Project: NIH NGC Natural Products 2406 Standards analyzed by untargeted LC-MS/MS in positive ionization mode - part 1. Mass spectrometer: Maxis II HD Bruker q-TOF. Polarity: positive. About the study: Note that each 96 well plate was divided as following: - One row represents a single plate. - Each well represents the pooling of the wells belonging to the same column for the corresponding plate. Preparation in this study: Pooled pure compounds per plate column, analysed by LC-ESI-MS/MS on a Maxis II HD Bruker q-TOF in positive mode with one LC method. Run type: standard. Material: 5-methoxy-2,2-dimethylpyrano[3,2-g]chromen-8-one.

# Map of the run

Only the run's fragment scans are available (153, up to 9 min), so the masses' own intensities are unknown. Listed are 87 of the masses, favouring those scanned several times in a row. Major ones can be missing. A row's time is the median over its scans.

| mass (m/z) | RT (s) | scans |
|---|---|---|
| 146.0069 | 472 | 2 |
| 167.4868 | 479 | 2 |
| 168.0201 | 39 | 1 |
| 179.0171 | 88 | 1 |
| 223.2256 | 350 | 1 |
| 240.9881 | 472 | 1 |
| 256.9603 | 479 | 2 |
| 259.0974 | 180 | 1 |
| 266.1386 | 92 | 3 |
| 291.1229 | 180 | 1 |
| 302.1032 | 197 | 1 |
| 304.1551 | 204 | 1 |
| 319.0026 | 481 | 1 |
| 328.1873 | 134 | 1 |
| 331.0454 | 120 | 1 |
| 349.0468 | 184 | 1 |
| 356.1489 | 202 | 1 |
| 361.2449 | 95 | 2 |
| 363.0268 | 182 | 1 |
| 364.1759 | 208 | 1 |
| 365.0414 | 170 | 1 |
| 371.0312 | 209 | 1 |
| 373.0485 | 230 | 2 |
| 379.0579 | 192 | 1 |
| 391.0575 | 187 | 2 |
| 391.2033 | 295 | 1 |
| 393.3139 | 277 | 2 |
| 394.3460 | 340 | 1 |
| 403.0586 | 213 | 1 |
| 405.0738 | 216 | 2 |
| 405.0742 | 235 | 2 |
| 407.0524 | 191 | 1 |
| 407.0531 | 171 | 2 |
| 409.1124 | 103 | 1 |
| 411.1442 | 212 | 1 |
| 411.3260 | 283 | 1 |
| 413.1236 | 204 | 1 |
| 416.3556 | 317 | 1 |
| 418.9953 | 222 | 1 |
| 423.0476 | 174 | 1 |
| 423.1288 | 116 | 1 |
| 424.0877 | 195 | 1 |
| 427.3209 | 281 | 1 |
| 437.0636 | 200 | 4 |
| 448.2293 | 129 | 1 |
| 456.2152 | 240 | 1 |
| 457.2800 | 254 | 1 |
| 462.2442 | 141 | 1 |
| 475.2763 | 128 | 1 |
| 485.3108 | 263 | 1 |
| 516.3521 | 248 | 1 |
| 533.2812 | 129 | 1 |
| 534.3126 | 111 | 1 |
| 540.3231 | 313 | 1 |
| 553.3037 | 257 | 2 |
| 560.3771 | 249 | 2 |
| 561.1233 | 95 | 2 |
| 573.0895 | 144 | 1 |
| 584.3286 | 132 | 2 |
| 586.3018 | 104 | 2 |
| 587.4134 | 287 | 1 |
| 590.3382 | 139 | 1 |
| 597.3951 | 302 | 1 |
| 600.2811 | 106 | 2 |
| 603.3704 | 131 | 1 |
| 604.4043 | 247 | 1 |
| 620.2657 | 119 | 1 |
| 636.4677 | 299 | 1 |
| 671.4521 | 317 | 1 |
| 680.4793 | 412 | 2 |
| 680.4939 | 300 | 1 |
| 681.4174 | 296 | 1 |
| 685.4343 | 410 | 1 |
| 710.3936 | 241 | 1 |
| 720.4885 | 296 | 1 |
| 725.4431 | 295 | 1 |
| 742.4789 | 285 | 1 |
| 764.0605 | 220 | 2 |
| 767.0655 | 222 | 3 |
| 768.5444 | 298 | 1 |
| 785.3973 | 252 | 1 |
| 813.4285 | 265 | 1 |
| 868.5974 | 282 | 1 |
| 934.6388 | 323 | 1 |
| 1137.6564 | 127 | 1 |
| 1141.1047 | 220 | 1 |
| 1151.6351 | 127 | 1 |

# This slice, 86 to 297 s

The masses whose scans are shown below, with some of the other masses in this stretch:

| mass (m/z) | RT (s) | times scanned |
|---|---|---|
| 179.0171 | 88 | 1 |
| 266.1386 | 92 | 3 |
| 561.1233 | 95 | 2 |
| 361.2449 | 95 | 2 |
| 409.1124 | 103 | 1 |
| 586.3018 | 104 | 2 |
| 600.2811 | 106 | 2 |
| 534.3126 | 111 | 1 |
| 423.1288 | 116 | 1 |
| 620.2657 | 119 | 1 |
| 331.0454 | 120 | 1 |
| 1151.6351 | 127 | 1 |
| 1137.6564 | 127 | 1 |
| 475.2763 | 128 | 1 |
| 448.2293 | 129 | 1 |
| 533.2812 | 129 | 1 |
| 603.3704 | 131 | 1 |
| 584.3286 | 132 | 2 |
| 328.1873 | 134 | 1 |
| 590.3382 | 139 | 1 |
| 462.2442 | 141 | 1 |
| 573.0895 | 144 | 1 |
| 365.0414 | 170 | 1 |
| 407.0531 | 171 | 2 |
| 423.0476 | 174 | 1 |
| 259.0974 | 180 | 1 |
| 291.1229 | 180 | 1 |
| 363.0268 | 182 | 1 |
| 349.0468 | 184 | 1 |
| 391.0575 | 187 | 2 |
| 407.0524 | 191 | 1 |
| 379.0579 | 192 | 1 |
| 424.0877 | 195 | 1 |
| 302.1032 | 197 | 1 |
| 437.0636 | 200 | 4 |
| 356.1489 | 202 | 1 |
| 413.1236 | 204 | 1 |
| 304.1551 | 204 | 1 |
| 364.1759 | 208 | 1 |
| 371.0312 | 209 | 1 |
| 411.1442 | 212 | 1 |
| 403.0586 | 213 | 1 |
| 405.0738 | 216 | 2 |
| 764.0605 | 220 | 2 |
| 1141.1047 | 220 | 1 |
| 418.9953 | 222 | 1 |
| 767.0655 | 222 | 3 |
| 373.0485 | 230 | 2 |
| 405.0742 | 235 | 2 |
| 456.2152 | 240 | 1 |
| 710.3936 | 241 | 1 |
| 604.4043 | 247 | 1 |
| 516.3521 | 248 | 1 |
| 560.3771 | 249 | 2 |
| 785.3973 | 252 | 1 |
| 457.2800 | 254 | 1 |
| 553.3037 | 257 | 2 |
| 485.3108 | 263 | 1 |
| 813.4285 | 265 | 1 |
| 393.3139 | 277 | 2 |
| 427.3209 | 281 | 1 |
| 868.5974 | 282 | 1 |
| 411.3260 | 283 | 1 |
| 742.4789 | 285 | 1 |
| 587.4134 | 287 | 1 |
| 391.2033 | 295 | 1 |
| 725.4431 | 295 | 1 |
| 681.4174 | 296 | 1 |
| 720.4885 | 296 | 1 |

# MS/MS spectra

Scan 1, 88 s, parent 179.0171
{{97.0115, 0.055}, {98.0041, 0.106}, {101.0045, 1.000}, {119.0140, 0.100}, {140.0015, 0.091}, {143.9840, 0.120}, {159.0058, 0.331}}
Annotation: The ion is C4H12NaO2S2+. Another ion of the same compound would help confirm this.
Peak assignments: 101.0045 C2H6NaOS+ (loss of C2H6OS)

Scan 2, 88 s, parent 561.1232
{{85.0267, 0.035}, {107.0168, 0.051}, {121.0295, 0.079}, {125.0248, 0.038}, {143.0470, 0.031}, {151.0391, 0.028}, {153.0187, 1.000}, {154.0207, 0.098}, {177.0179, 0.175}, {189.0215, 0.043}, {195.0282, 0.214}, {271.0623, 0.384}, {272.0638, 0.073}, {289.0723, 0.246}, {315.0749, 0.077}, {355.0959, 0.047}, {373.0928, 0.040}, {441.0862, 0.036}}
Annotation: O=C(OC1C(c2c(O)cc(O)c(C(=O)c3ccc(O)cc3)c2O)OC(CO)C(O)C1O)c1cc(O)c(O)c(O)c1 or a close isomer (C26H24O14, [M+H]+). Class: Organooxygen compounds.
Peak assignments: 121.0295 C7H5O2+; 153.0187 C7H5O4+; 177.0179 C9H5O4+; 195.0282 C9H7O5+; 271.0623 C15H11O5+; 289.0723 C15H13O6+; 315.0749 C13H15O9+; 355.0959 C23H15O4+; 373.0928 C19H17O8+
Candidates for C26H24O14 [M+H]+, with the chance of each: O=C(OC1C(c2c(O)cc(O)c(C(=O)c3ccc(O)cc3)c2O)OC(CO)C(O)C1O)c1cc(O)c(O)c(O)c1 0.20; none of these 0.80

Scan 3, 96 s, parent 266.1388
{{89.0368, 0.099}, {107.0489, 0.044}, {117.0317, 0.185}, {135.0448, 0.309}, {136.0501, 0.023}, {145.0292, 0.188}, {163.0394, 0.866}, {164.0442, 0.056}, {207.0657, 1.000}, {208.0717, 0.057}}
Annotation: Tentatively Caffeoylcholine, C[N+](C)(C)CCOC(=O)C=Cc1ccc(O)c(O)c1 (C14H20NO4, [M]+).
Peak assignments: 89.0368 C7H5+; 107.0489 C7H7O+; 117.0317 C8H5O+; 135.0448 C8H7O2+; 145.0292 C9H5O2+; 163.0394 C9H7O3+; 207.0657 C11H11O4+ (loss of C3H9N)
Candidates for C14H20NO4 [M]+, with the chance of each: Caffeoylcholine, C[N+](C)(C)CCOC(=O)C=Cc1ccc(O)c(O)c1 0.69; none of these 0.31

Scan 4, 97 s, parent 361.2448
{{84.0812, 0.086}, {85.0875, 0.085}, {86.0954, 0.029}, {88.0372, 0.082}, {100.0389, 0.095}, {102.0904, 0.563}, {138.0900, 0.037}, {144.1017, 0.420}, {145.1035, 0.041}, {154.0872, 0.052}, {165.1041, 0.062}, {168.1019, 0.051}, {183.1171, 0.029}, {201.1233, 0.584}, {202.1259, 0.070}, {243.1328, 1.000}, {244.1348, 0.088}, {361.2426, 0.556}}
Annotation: [M+H]+ of C16H32N4O5, probably CC(=O)N(O)CCCCCNC(=O)CCC(=O)N(O)CCCCCN.
Peak assignments: 84.0812 C5H10N+; 100.0389 C4H6NO2+; 102.0904 C5H12NO+; 144.1017 C7H14NO2+; 154.0872 C8H12NO2+; 165.1041 C9H13N2O+; 168.1019 C9H14NO2+; 201.1233 C9H17N2O3+; 243.1328 C11H19N2O4+; 361.2426 C16H33N4O5+ (precursor)
Candidates for C16H32N4O5 [M+H]+, with the chance of each: CC(=O)N(O)CCCCCNC(=O)CCC(=O)N(O)CCCCCN 0.73; none of these 0.27

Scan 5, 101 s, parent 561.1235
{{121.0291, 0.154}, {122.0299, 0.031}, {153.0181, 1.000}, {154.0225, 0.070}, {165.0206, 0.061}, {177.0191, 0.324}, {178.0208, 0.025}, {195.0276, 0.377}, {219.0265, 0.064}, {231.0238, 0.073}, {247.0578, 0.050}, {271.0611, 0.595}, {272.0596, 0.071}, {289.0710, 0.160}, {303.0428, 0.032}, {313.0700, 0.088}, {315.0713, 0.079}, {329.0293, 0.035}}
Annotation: O=C(OC1C(c2c(O)cc(O)c(C(=O)c3ccc(O)cc3)c2O)OC(CO)C(O)C1O)c1cc(O)c(O)c(O)c1 or a close isomer (C26H24O14, [M+H]+). Class: Organooxygen compounds.
Peak assignments: 121.0291 C7H5O2+; 153.0181 C7H5O4+; 177.0191 C9H5O4+; 195.0276 C9H7O5+; 219.0265 C11H7O5+; 247.0578 C13H11O5+; 271.0611 C15H11O5+; 289.0710 C15H13O6+; 313.0700 C17H13O6+; 315.0713 C13H15O9+
Candidates for C26H24O14 [M+H]+, with the chance of each: O=C(OC1C(c2c(O)cc(O)c(C(=O)c3ccc(O)cc3)c2O)OC(CO)C(O)C1O)c1cc(O)c(O)c(O)c1 0.20; none of these 0.80

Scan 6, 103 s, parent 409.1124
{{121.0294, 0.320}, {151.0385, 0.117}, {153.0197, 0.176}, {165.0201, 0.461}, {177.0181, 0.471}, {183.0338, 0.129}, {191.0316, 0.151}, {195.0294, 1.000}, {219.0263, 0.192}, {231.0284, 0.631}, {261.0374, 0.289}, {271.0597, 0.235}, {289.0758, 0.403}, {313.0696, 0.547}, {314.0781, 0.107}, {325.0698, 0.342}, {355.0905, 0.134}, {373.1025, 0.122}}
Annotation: Tentatively O=C(c1ccc(O)cc1)c1c(O)cc(O)c(C2OC(CO)C(O)C(O)C2O)c1O (C19H20O10, [M+H]+). Class: Organooxygen compounds.
Peak assignments: 121.0294 C7H5O2+; 151.0385 C8H7O3+; 153.0197 C7H5O4+; 165.0201 C8H5O4+; 177.0181 C9H5O4+; 191.0316 C10H7O4+; 195.0294 C9H7O5+; 219.0263 C11H7O5+; 231.0284 C12H7O5+; 261.0374 C13H9O6+; 271.0597 C15H11O5+; 313.0696 C17H13O6+; 325.0698 C18H13O6+
Candidates for C19H20O10 [M+H]+, with the chance of each: O=C(c1ccc(O)cc1)c1c(O)cc(O)c(C2OC(CO)C(O)C(O)C2O)c1O 0.68; none of these 0.32

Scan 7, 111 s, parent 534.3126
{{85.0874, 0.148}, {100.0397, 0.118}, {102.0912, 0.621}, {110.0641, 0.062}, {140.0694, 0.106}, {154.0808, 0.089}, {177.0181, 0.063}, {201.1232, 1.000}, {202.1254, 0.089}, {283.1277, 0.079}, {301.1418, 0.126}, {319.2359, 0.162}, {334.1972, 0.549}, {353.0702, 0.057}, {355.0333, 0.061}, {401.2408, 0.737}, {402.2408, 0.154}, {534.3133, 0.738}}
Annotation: Ion C23H44N5O9+, likely [M+H]+ of C23H43N5O9; structure open.
Peak assignments: 100.0397 C4H6NO2+; 102.0912 C5H12NO+; 154.0808 C3H12N3O4+; 177.0181 C9H5O4+; 201.1232 C9H17N2O3+; 301.1418 C13H21N2O6+; 334.1972 C14H28N3O6+; 401.2408 C18H33N4O6+; 534.3133 C23H44N5O9+ (precursor)

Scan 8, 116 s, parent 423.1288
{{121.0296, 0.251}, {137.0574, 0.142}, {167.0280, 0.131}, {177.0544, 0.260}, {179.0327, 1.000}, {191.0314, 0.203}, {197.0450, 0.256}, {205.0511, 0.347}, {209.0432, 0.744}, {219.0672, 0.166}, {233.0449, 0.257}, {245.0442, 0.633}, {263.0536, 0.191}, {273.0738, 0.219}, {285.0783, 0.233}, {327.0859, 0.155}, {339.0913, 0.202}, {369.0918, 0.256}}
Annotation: Ion C20H23O10+, likely [M+H]+ of C20H22O10; structure open.
Peak assignments: 121.0296 C7H5O2+; 177.0544 C10H9O3+; 179.0327 C9H7O4+; 197.0450 C9H9O5+; 205.0511 C11H9O4+; 209.0432 C10H9O5+; 219.0672 C12H11O4+; 233.0449 C12H9O5+; 245.0442 C13H9O5+; 263.0536 C13H11O6+; 273.0738 C15H13O5+; 327.0859 C18H15O6+
Candidates for C20H22O10 [M+H]+, with the chance of each: COc1cc(O)c(C(=O)c2ccc(O)cc2)c(O)c1C1OC(CO)C(O)C(O)C1O 0.45; O=C(c1ccc(O)cc1)c1c(O)cc(CO)c(C2OC(CO)C(O)C(O)C2O)c1O 0.10; COc1cc(O)c(C(=O)c2cccc(O)c2)c(O)c1C1OC(CO)C(O)C(O)C1O 0.04; none of these 0.41

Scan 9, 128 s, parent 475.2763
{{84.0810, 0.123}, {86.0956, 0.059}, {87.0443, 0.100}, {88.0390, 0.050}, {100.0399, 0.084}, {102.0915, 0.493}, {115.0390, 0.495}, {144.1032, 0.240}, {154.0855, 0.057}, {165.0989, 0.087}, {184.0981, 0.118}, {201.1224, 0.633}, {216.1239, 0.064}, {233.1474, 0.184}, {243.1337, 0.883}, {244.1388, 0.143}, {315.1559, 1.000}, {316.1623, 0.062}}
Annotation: Tentatively COC(=O)CCC(=O)NCCCCCN(O)C(=O)CCC(=O)NCCCCCN(O)C(C)=O or a related isomer (C21H38N4O8, [M+H]+).
Peak assignments: 84.0810 C5H10N+; 86.0956 C5H12N+; 87.0443 C4H7O2+; 88.0390 C3H6NO2+; 100.0399 C4H6NO2+; 102.0915 C5H12NO+; 115.0390 C5H7O3+; 144.1032 C7H14NO2+; 154.0855 C8H12NO2+; 165.0989 C4H13N4O3+; 184.0981 C9H14NO3+; 201.1224 C9H17N2O3+; 216.1239 C10H18NO4+; 233.1474 C10H21N2O4+; 243.1337 C11H19N2O4+
Candidates for C21H38N4O8 [M+H]+, with the chance of each: COC(=O)CCC(=O)NCCCCCN(O)C(=O)CCC(=O)NCCCCCN(O)C(C)=O 0.35; none of these 0.65

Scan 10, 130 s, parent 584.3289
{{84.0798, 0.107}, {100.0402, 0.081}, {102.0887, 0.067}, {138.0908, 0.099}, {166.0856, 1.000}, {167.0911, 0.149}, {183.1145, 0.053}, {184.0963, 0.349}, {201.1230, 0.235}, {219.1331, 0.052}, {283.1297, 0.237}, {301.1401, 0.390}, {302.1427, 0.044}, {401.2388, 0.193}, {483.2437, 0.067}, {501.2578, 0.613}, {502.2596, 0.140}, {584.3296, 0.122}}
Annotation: The ion is C27H46N5O9+.
Peak assignments: 84.0798 C5H10N+; 100.0402 C4H6NO2+; 138.0908 C8H12NO+; 166.0856 C9H12NO2+; 183.1145 C9H15N2O2+; 184.0963 C9H14NO3+; 201.1230 C9H17N2O3+; 219.1331 C9H19N2O4+; 483.2437 C22H35N4O8+; 584.3296 C27H46N5O9+ (precursor)

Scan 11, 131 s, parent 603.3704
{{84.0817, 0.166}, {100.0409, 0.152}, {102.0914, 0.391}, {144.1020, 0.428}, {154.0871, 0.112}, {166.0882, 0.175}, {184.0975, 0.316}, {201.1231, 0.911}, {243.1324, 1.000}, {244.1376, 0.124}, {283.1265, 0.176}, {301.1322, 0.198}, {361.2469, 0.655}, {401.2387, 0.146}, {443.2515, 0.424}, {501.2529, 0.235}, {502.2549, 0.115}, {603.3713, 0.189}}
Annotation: Likely CC(=O)NCCCCCN(O)C(=O)CCC(=O)NCCCCCN(O)C(=O)CCC(=O)NCCCCCN(O)C(C)=O or a close isomer (C27H50N6O9, [M+H]+).
Peak assignments: 84.0817 C5H10N+; 100.0409 C4H6NO2+; 102.0914 C5H12NO+; 144.1020 C7H14NO2+; 154.0871 C8H12NO2+; 166.0882 C9H12NO2+; 184.0975 C9H14NO3+; 201.1231 C9H17N2O3+; 501.2529 C22H37N4O9+; 603.3713 C27H51N6O9+ (precursor)
Candidates for C27H50N6O9 [M+H]+, with the chance of each: CC(=O)NCCCCCN(O)C(=O)CCC(=O)NCCCCCN(O)C(=O)CCC(=O)NCCCCCN(O)C(C)=O 0.45; CC(=O)NCCCCCN(O)C(=O)CCC(=O)NC(C)(C)C(C)N(O)C(=O)CCC(=O)NC(C)C(C)(C)N(O)C(C)=O 0.04; none of these 0.51

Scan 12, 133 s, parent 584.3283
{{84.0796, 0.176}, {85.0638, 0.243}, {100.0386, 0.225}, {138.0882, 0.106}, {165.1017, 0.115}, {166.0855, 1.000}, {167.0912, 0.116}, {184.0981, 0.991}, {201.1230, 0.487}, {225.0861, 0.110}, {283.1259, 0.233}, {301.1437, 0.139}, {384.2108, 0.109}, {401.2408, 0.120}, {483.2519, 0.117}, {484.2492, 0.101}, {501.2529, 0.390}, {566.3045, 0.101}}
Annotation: The ion is C27H46N5O9+. This scan alone may not settle the call.
Peak assignments: 84.0796 C5H10N+; 85.0638 C5H9O+; 100.0386 C4H6NO2+; 138.0882 C3H12N3O3+; 165.1017 C9H13N2O+; 166.0855 C9H12NO2+; 184.0981 C9H14NO3+; 201.1230 C9H17N2O3+; 225.0861 C10H13N2O4+; 501.2529 C22H37N4O9+ (loss of C5H9N)

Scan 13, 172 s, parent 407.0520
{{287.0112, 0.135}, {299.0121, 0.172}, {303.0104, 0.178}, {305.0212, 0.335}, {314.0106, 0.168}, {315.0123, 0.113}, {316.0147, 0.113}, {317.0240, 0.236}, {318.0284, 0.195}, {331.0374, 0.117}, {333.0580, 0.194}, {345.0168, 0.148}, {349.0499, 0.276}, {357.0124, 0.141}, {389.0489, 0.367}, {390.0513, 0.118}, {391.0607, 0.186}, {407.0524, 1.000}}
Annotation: Best ion formula, uncertain: C19H16ClO8+.
Peak assignments: 287.0112 C15H8ClO4+; 299.0121 C16H8ClO4+; 305.0212 C15H10ClO5+; 317.0240 C16H10ClO5+ (loss of C3H6O3); 331.0374 C17H12ClO5+ (loss of C2H4O3); 333.0580 C16H13O8+ (loss of C3H3Cl); 345.0168 C17H10ClO6+ (loss of C2H6O2); 349.0499 C17H14ClO6+ (loss of C2H2O2); 357.0124 C18H10ClO6+; 407.0524 C19H16ClO8+ (precursor)

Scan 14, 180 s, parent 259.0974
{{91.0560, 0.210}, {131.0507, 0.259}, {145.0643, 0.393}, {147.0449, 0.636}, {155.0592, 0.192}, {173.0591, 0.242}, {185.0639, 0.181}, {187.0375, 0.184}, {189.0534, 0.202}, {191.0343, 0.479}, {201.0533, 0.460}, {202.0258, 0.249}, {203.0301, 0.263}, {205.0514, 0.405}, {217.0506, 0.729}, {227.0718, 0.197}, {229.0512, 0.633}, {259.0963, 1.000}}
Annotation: The ion is C15H15O4+. Class: Coumarins and derivatives.
Peak assignments: 91.0560 C7H7+; 131.0507 C9H7O+; 145.0643 C10H9O+; 147.0449 C9H7O2+; 173.0591 C11H9O2+ (loss of C4H6O2); 187.0375 C11H7O3+ (loss of C4H8O); 189.0534 C11H9O3+ (loss of C4H6O); 191.0343 C10H7O4+ (loss of C5H8); 201.0533 C12H9O3+ (loss of C3H6O); 205.0514 C11H9O4+ (loss of C4H6); 217.0506 C12H9O4+ (loss of C3H6); 227.0718 C14H11O3+ (loss of CH4O); 229.0512 C13H9O4+ (loss of C2H6); 259.0963 C15H15O4+ (precursor)

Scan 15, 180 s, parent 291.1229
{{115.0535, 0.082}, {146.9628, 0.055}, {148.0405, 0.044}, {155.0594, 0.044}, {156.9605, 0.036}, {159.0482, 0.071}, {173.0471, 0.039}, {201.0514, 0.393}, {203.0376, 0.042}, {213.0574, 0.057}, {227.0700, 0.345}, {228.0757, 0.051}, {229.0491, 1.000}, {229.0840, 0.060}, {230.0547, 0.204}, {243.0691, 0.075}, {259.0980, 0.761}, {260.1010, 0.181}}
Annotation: Best ion formula, uncertain: C16H19O5+.
Peak assignments: 115.0535 C9H7+; 227.0700 C14H11O3+; 229.0491 C13H9O4+; 229.0840 C14H13O3+ (loss of C2H6O2); 259.0980 C15H15O4+ (loss of CH4O)

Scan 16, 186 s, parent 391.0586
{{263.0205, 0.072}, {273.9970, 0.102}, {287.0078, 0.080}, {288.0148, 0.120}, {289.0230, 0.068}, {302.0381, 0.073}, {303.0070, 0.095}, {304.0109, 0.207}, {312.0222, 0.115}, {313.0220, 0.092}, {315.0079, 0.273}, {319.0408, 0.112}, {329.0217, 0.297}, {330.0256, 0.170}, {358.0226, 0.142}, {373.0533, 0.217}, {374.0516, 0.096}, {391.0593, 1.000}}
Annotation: The ion is C19H16ClO7+.
Peak assignments: 263.0205 C12H7O7+; 287.0078 C15H8ClO4+; 289.0230 C15H10ClO4+; 303.0070 C15H8ClO5+ (loss of C4H8O2); 315.0079 C16H8ClO5+ (loss of C3H8O2); 329.0217 C17H10ClO5+ (loss of C2H6O2); 391.0593 C19H16ClO7+ (precursor)

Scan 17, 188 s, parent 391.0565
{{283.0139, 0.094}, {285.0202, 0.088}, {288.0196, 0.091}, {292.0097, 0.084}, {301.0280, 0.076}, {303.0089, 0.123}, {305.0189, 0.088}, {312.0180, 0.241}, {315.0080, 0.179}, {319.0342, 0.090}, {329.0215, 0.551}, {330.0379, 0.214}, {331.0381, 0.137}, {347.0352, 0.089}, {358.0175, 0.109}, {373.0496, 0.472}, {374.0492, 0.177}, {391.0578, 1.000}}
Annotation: Best ion formula, uncertain: C19H16ClO7+.
Peak assignments: 283.0139 C16H8ClO3+; 301.0280 C16H10ClO4+ (loss of C3H6O3); 303.0089 C15H8ClO5+ (loss of C4H8O2); 305.0189 C15H10ClO5+ (loss of C4H6O2); 315.0080 C16H8ClO5+ (loss of C3H8O2); 319.0342 C16H12ClO5+ (loss of C3H4O2); 329.0215 C17H10ClO5+ (loss of C2H6O2); 331.0381 C17H12ClO5+ (loss of C2H4O2); 347.0352 C17H12ClO6+ (loss of C2H4O); 373.0496 C19H14ClO6+ (loss of H2O); 391.0578 C19H16ClO7+ (precursor)

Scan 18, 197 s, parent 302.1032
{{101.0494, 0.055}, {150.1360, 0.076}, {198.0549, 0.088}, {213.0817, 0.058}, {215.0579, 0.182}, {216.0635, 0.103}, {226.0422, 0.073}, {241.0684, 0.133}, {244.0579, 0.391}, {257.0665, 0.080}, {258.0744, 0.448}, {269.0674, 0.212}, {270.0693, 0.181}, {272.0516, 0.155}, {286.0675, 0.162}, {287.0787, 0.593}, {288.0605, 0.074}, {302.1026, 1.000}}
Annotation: Ion C16H16NO5+, likely [M+H]+ of C16H15NO5; structure open.
Peak assignments: 198.0549 C12H8NO2+; 216.0635 C12H10NO3+ (loss of C4H6O2); 244.0579 C13H10NO4+ (loss of C3H6O); 258.0744 C14H12NO4+ (loss of C2H4O); 302.1026 C16H16NO5+ (precursor)
Candidates for C16H15NO5 [M+H]+, with the chance of each: Citpressine I, COc1cc(O)c2c(=O)c3ccc(O)c(OC)c3n(C)c2c1 0.22; 1-hydroxy-3,5,6-trimethoxy-10H-acridin-9-one, COc1cc(O)c2c(=O)c3ccc(OC)c(OC)c3[nH]c2c1 0.04; grandisine I, COc1cc(O)c2c(=O)c3ccc(OC)c(O)c3n(C)c2c1 0.04; none of these 0.70

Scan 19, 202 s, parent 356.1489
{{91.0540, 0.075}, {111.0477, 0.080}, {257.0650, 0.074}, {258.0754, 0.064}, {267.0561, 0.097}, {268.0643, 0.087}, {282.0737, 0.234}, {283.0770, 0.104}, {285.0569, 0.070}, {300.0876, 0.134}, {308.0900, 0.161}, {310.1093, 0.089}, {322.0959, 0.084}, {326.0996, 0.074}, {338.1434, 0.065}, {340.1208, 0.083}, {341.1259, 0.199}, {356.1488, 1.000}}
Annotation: Best ion formula, uncertain: C20H22NO5+.
Peak assignments: 91.0540 C7H7+; 258.0754 C14H12NO4+ (loss of C6H10O); 282.0737 C16H12NO4+ (loss of C4H10O); 300.0876 C16H14NO5+ (loss of C4H8); 308.0900 C18H14NO4+; 310.1093 C18H16NO4+ (loss of C2H6O); 326.0996 C18H16NO5+ (loss of C2H6); 340.1208 C19H18NO5+ (loss of CH4); 356.1488 C20H22NO5+ (precursor)

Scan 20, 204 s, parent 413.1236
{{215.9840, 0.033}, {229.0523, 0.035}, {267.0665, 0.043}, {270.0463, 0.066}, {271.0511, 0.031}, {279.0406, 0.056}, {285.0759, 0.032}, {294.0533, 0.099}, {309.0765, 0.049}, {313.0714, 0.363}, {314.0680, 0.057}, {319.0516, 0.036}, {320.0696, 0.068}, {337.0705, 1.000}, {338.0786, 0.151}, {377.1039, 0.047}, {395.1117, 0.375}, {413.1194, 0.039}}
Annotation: Best ion formula, uncertain: C22H21O8+.
Peak assignments: 267.0665 C16H11O4+; 309.0765 C18H13O5+; 313.0714 C17H13O6+; 337.0705 C19H13O6+ (loss of C3H8O2); 377.1039 C22H17O6+ (loss of 2 H2O); 395.1117 C22H19O7+ (loss of H2O); 413.1194 C22H21O8+ (precursor)

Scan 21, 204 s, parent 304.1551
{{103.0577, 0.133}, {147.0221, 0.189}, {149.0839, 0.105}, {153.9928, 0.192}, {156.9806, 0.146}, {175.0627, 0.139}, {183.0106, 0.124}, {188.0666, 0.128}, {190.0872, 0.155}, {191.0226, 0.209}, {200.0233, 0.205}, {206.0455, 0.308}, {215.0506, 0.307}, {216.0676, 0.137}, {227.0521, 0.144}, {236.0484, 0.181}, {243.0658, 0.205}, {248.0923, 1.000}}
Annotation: Best ion formula, uncertain: C17H22NO4+.
Peak assignments: 190.0872 C11H12NO2+; 206.0455 C10H8NO4+ (loss of C7H14); 216.0676 C12H10NO3+ (loss of C5H12O); 248.0923 C13H14NO4+ (loss of C4H8)
Candidates for C17H21NO4 [M+H]+, with the chance of each: Preskimmianine, COc1ccc2c(OC)c(CC=C(C)C)c(=O)[nH]c2c1OC 0.22; none of these 0.78

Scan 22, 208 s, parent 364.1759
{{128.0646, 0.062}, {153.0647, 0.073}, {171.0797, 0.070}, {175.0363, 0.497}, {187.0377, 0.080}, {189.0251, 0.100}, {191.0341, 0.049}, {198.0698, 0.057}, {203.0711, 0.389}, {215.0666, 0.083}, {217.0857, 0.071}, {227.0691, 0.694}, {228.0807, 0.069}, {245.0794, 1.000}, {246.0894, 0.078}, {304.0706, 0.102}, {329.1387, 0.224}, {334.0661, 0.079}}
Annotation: Ion C19H26NO6+, likely [M+NH4]+ of C19H22O6; structure open.
Peak assignments: 171.0797 C12H11O+; 187.0377 C11H7O3+; 191.0341 C10H7O4+; 203.0711 C12H11O3+; 217.0857 C13H13O3+; 245.0794 C14H13O4+; 246.0894 C17H12NO+; 329.1387 C19H21O5+ (loss of H2O + NH3)
Candidates for C19H22O6 [M+NH4]+, with the chance of each: CC(C)CC(=O)OC1c2c(ccc3ccc(=O)oc23)OC(C)(C)C1O 0.32; CC(C)CC(=O)OC1C(O)c2c(ccc3ccc(=O)oc23)OC1(C)C 0.12; CCC(C)C(=O)OC1C(O)c2c(ccc3ccc(=O)oc23)OC1(C)C 0.05; CCC(C)C(=O)OC1c2c(ccc3ccc(=O)oc23)OC(C)(C)C1O 0.05; none of these 0.46

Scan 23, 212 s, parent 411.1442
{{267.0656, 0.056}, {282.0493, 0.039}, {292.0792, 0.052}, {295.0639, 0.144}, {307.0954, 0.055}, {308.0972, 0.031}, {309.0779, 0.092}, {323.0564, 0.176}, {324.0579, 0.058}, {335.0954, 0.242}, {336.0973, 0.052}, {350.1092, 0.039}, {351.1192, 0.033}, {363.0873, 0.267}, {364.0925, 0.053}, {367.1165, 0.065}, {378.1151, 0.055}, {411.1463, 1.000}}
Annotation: Best structure, with high confidence: COc1c2c(cc3oc4c(CCC(C)(C)O)ccc(O)c4c(=O)c13)OC1OC=CC21 (C23H22O7, [M+H]+). Class: Benzopyrans.
Peak assignments: 267.0656 C16H11O4+; 307.0954 C19H15O4+; 309.0779 C18H13O5+; 323.0564 C18H11O6+ (loss of C5H12O); 335.0954 C20H15O5+ (loss of C3H8O2); 351.1192 C21H19O5+ (loss of C2H4O2); 363.0873 C21H15O6+; 367.1165 C21H19O6+ (loss of C2H4O); 411.1463 C23H23O7+ (precursor)
Candidates for C23H22O7 [M+H]+, with the chance of each: COc1c2c(cc3oc4c(CCC(C)(C)O)ccc(O)c4c(=O)c13)OC1OC=CC21 1.00; none of these 0.00

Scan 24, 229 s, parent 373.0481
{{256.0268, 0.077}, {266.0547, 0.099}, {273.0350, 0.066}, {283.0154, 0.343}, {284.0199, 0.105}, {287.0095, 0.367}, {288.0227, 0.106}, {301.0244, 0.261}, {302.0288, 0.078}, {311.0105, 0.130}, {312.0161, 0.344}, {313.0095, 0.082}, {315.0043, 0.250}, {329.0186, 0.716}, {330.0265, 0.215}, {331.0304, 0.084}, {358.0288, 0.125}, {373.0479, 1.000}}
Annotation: Ion C19H14ClO6+, likely [M+H]+ of C19H13ClO6; structure open.
Peak assignments: 283.0154 C16H8ClO3+ (loss of C3H6O3); 287.0095 C15H8ClO4+ (loss of C4H6O2); 301.0244 C16H10ClO4+ (loss of C3H4O2); 311.0105 C17H8ClO4+ (loss of C2H6O2); 315.0043 C16H8ClO5+ (loss of C3H6O); 329.0186 C17H10ClO5+ (loss of C2H4O); 373.0479 C19H14ClO6+ (precursor)

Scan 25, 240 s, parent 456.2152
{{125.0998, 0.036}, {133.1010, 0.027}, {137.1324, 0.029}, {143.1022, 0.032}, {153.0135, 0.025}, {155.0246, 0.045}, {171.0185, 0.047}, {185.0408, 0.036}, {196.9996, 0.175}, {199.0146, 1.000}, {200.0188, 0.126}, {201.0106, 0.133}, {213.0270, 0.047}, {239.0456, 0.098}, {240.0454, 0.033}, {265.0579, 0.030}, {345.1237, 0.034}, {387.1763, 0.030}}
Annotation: Ion C23H35ClNO6+, likely [M+NH4]+ of C23H31ClO6; structure open.
Peak assignments: 155.0246 C8H8ClO+; 196.9996 C9H6ClO3+; 199.0146 C9H8ClO3+; 201.0106 C12H6ClO+; 239.0456 C12H12ClO3+

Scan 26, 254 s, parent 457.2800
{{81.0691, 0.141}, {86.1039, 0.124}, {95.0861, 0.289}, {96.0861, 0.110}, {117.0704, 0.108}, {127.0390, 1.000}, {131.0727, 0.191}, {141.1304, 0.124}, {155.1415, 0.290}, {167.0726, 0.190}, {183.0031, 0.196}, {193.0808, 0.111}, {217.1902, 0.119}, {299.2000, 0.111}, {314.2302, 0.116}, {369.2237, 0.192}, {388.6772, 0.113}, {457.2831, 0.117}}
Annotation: Best ion formula, uncertain: C24H41O8+.
Peak assignments: 81.0691 C6H9+; 95.0861 C7H11+; 117.0704 C9H9+; 127.0390 C6H7O3+; 155.1415 C10H19O+; 369.2237 C20H33O6+ (loss of C4H8O2); 457.2831 C24H41O8+ (precursor)

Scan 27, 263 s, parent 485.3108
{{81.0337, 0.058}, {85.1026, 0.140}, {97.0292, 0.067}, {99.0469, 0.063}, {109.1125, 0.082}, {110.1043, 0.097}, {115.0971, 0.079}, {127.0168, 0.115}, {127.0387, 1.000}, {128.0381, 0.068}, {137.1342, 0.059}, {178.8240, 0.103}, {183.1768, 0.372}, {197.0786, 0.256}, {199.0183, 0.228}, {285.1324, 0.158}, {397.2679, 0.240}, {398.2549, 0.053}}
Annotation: Best ion formula, uncertain: C26H45O8+.
Peak assignments: 81.0337 C5H5O+; 85.1026 C6H13+; 97.0292 C5H5O2+; 127.0387 C6H7O3+; 137.1342 C10H17+; 197.0786 C10H13O4+; 285.1324 C14H21O6+

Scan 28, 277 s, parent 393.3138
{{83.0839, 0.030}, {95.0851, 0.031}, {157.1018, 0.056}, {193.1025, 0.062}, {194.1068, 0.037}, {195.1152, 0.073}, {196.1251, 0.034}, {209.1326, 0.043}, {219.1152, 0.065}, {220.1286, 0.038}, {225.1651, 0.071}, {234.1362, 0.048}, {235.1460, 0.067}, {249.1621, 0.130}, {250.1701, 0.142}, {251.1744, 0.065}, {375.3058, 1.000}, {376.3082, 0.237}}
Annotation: The ion is C28H41O+.
Peak assignments: 157.1018 C12H13+; 193.1025 C15H13+; 195.1152 C15H15+; 209.1326 C16H17+; 225.1651 C17H21+; 235.1460 C18H19+; 249.1621 C19H21+; 375.3058 C28H39+ (loss of H2O)

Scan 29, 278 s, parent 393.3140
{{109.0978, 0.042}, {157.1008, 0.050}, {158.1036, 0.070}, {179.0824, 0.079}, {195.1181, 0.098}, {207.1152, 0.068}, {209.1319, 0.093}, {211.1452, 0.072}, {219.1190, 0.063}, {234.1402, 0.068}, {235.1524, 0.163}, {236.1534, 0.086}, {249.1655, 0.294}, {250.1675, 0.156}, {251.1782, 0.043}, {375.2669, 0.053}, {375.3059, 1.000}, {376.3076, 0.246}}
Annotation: The ion is C28H41O+.
Peak assignments: 157.1008 C12H13+; 195.1181 C15H15+; 207.1152 C16H15+; 209.1319 C16H17+; 249.1655 C19H21+; 251.1782 C19H23+; 375.3059 C28H39+ (loss of H2O)

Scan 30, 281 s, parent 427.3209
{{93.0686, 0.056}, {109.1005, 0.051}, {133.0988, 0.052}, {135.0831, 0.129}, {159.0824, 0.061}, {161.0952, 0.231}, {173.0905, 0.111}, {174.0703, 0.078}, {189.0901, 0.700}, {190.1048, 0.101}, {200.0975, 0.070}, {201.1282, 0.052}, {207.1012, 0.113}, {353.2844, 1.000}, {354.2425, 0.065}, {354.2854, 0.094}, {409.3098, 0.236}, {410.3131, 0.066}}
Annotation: Best ion formula, uncertain: C28H43O3+.
Peak assignments: 93.0686 C7H9+; 109.1005 C8H13+; 159.0824 C11H11O+; 161.0952 C11H13O+; 189.0901 C12H13O2+; 201.1282 C14H17O+; 207.1012 C12H15O3+; 353.2844 C25H37O+ (loss of C3H6O2); 409.3098 C28H41O2+ (loss of H2O)

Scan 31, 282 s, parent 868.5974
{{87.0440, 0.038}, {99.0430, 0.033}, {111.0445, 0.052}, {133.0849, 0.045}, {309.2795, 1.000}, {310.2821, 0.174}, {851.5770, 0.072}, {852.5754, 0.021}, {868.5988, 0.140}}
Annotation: Ion C44H86NO15+, likely [M+NH4]+ of C44H82O15; structure open.
Peak assignments: 111.0445 C6H7O2+; 133.0849 C6H13O3+; 309.2795 C20H37O2+; 851.5770 C44H83O15+ (loss of NH3); 868.5988 C44H86NO15+ (precursor)
Candidates for C44H82O15 [M+NH4]+, with the chance of each: CCCCCCCCC=CCCCCCCCC(=O)OCCOCCOCCOCCOCCOCCOCCOCCOCCOCCOC(=O)CCCCC(=O)O (in silico) 0.17; none of these 0.83

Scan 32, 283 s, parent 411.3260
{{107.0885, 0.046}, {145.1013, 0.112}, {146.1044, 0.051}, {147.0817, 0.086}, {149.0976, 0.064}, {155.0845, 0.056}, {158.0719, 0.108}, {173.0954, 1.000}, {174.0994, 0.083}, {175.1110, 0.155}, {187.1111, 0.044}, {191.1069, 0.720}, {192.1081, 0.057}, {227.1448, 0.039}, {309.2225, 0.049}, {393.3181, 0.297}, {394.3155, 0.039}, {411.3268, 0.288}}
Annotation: The ion is C28H43O2+.
Peak assignments: 145.1013 C11H13+; 147.0817 C10H11O+; 149.0976 C10H13O+; 155.0845 C12H11+; 173.0954 C12H13O+; 175.1110 C12H15O+; 187.1111 C13H15O+; 191.1069 C12H15O2+; 309.2225 C22H29O+; 393.3181 C28H41O+ (loss of H2O); 411.3268 C28H43O2+ (precursor)
Candidates, with the chance of each: Ergosterol peroxide, CC(C)C(C)C=CC(C)C1CCC2C1(C)CCC1C23C=CC2(CC(O)CCC12C)OO3 as [M+H-H2O]+ 0.26; C=C(CCC(C)C1CCC2C3=C(CCC21C)C1(C)CCC(O)CC1=CC3=O)C(C)C as [M+H]+ (in silico) 0.12; none of these 0.62

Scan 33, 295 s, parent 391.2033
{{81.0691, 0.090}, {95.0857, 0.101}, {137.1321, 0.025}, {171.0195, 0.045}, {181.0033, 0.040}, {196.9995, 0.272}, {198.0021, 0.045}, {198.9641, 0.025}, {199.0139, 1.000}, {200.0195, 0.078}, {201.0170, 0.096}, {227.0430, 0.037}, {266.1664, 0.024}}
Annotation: [M+H]+ of C23H31ClO3, probably Ilicicolin A, CC(C)=CCCC(C)=CCCC(C)=CCc1c(O)c(Cl)c(C)c(C=O)c1O. Class: Prenol lipids.
Peak assignments: 81.0691 C6H9+; 95.0857 C7H11+; 171.0195 C8H8ClO2+; 181.0033 C9H6ClO2+; 196.9995 C9H6ClO3+; 199.0139 C9H8ClO3+
Candidates for C23H31ClO3 [M+H]+, with the chance of each: Ilicicolin A, CC(C)=CCCC(C)=CCCC(C)=CCc1c(O)c(Cl)c(C)c(C=O)c1O 0.71; none of these 0.29

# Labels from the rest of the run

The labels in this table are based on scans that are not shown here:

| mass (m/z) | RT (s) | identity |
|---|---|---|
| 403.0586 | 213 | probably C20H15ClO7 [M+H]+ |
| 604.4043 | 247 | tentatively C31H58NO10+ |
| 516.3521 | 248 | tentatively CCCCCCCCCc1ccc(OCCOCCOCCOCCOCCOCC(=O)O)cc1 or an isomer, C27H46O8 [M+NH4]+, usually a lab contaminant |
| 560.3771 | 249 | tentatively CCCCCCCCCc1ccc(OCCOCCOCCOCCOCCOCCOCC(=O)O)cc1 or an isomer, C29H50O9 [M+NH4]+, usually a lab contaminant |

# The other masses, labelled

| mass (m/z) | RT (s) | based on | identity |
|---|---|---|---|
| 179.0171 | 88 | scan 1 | probably C4H12NaO2S2+ |
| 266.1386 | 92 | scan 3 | tentatively Caffeoylcholine, C14H20NO4 [M]+ |
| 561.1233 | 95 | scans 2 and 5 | O=C(OC1C(c2c(O)cc(O)c(C(=O)c3ccc(O)cc3)c2O)OC(CO)C(O)C1O)c1cc(O)c(O)c(O)c1 or an isomer, C26H24O14 [M+H]+ |
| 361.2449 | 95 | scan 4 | likely CC(=O)N(O)CCCCCNC(=O)CCC(=O)N(O)CCCCCN, C16H32N4O5 [M+H]+ |
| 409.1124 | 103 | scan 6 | tentatively O=C(c1ccc(O)cc1)c1c(O)cc(O)c(C2OC(CO)C(O)C(O)C2O)c1O, C19H20O10 [M+H]+ |
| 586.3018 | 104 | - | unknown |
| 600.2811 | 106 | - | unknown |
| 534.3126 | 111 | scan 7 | probably C23H43N5O9 [M+H]+ |
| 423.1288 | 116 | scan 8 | probably C20H22O10 [M+H]+ |
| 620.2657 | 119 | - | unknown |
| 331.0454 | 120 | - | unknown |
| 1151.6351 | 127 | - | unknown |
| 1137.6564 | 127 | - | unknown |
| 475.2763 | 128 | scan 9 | tentatively COC(=O)CCC(=O)NCCCCCN(O)C(=O)CCC(=O)NCCCCCN(O)C(C)=O or an isomer, C21H38N4O8 [M+H]+ |
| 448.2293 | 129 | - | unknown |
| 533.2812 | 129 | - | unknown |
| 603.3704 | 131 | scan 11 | likely CC(=O)NCCCCCN(O)C(=O)CCC(=O)NCCCCCN(O)C(=O)CCC(=O)NCCCCCN(O)C(C)=O or an isomer, C27H50N6O9 [M+H]+ |
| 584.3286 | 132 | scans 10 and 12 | C27H46N5O9+ |
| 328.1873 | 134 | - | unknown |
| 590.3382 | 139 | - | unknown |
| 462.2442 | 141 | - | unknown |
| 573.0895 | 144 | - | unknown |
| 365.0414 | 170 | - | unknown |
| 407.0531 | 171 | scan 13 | tentatively C19H16ClO8+ |
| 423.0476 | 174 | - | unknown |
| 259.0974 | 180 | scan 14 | C15H15O4+ |
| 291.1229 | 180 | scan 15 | tentatively C16H19O5+ |
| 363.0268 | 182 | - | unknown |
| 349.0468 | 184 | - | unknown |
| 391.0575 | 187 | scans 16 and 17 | C19H16ClO7+ |
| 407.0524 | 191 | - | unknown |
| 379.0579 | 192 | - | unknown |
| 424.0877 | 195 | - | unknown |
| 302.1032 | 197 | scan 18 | probably C16H15NO5 [M+H]+ |
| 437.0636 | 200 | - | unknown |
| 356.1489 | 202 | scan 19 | tentatively C20H22NO5+ |
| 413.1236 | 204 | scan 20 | tentatively C22H21O8+ |
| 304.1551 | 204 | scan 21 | tentatively C17H22NO4+ |
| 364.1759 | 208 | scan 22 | probably C19H22O6 [M+NH4]+ |
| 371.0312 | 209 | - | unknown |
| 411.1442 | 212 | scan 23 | COc1c2c(cc3oc4c(CCC(C)(C)O)ccc(O)c4c(=O)c13)OC1OC=CC21, C23H22O7 [M+H]+ |
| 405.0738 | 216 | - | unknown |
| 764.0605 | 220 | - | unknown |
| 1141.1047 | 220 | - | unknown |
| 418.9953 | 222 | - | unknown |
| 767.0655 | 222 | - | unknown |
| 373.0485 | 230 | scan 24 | probably C19H13ClO6 [M+H]+ |
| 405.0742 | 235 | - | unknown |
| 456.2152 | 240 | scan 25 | probably C23H31ClO6 [M+NH4]+ |
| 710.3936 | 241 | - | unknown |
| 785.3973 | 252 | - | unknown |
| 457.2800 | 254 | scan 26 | tentatively C24H41O8+ |
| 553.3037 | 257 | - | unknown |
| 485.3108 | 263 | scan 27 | tentatively C26H45O8+ |
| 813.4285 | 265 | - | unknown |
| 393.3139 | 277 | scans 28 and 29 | C28H41O+ |
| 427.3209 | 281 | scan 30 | tentatively C28H43O3+ |
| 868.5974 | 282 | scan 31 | probably C44H82O15 [M+NH4]+ |
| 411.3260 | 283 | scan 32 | C28H43O2+ |
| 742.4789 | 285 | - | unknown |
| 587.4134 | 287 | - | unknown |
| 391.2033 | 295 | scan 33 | likely Ilicicolin A, C23H31ClO3 [M+H]+ |
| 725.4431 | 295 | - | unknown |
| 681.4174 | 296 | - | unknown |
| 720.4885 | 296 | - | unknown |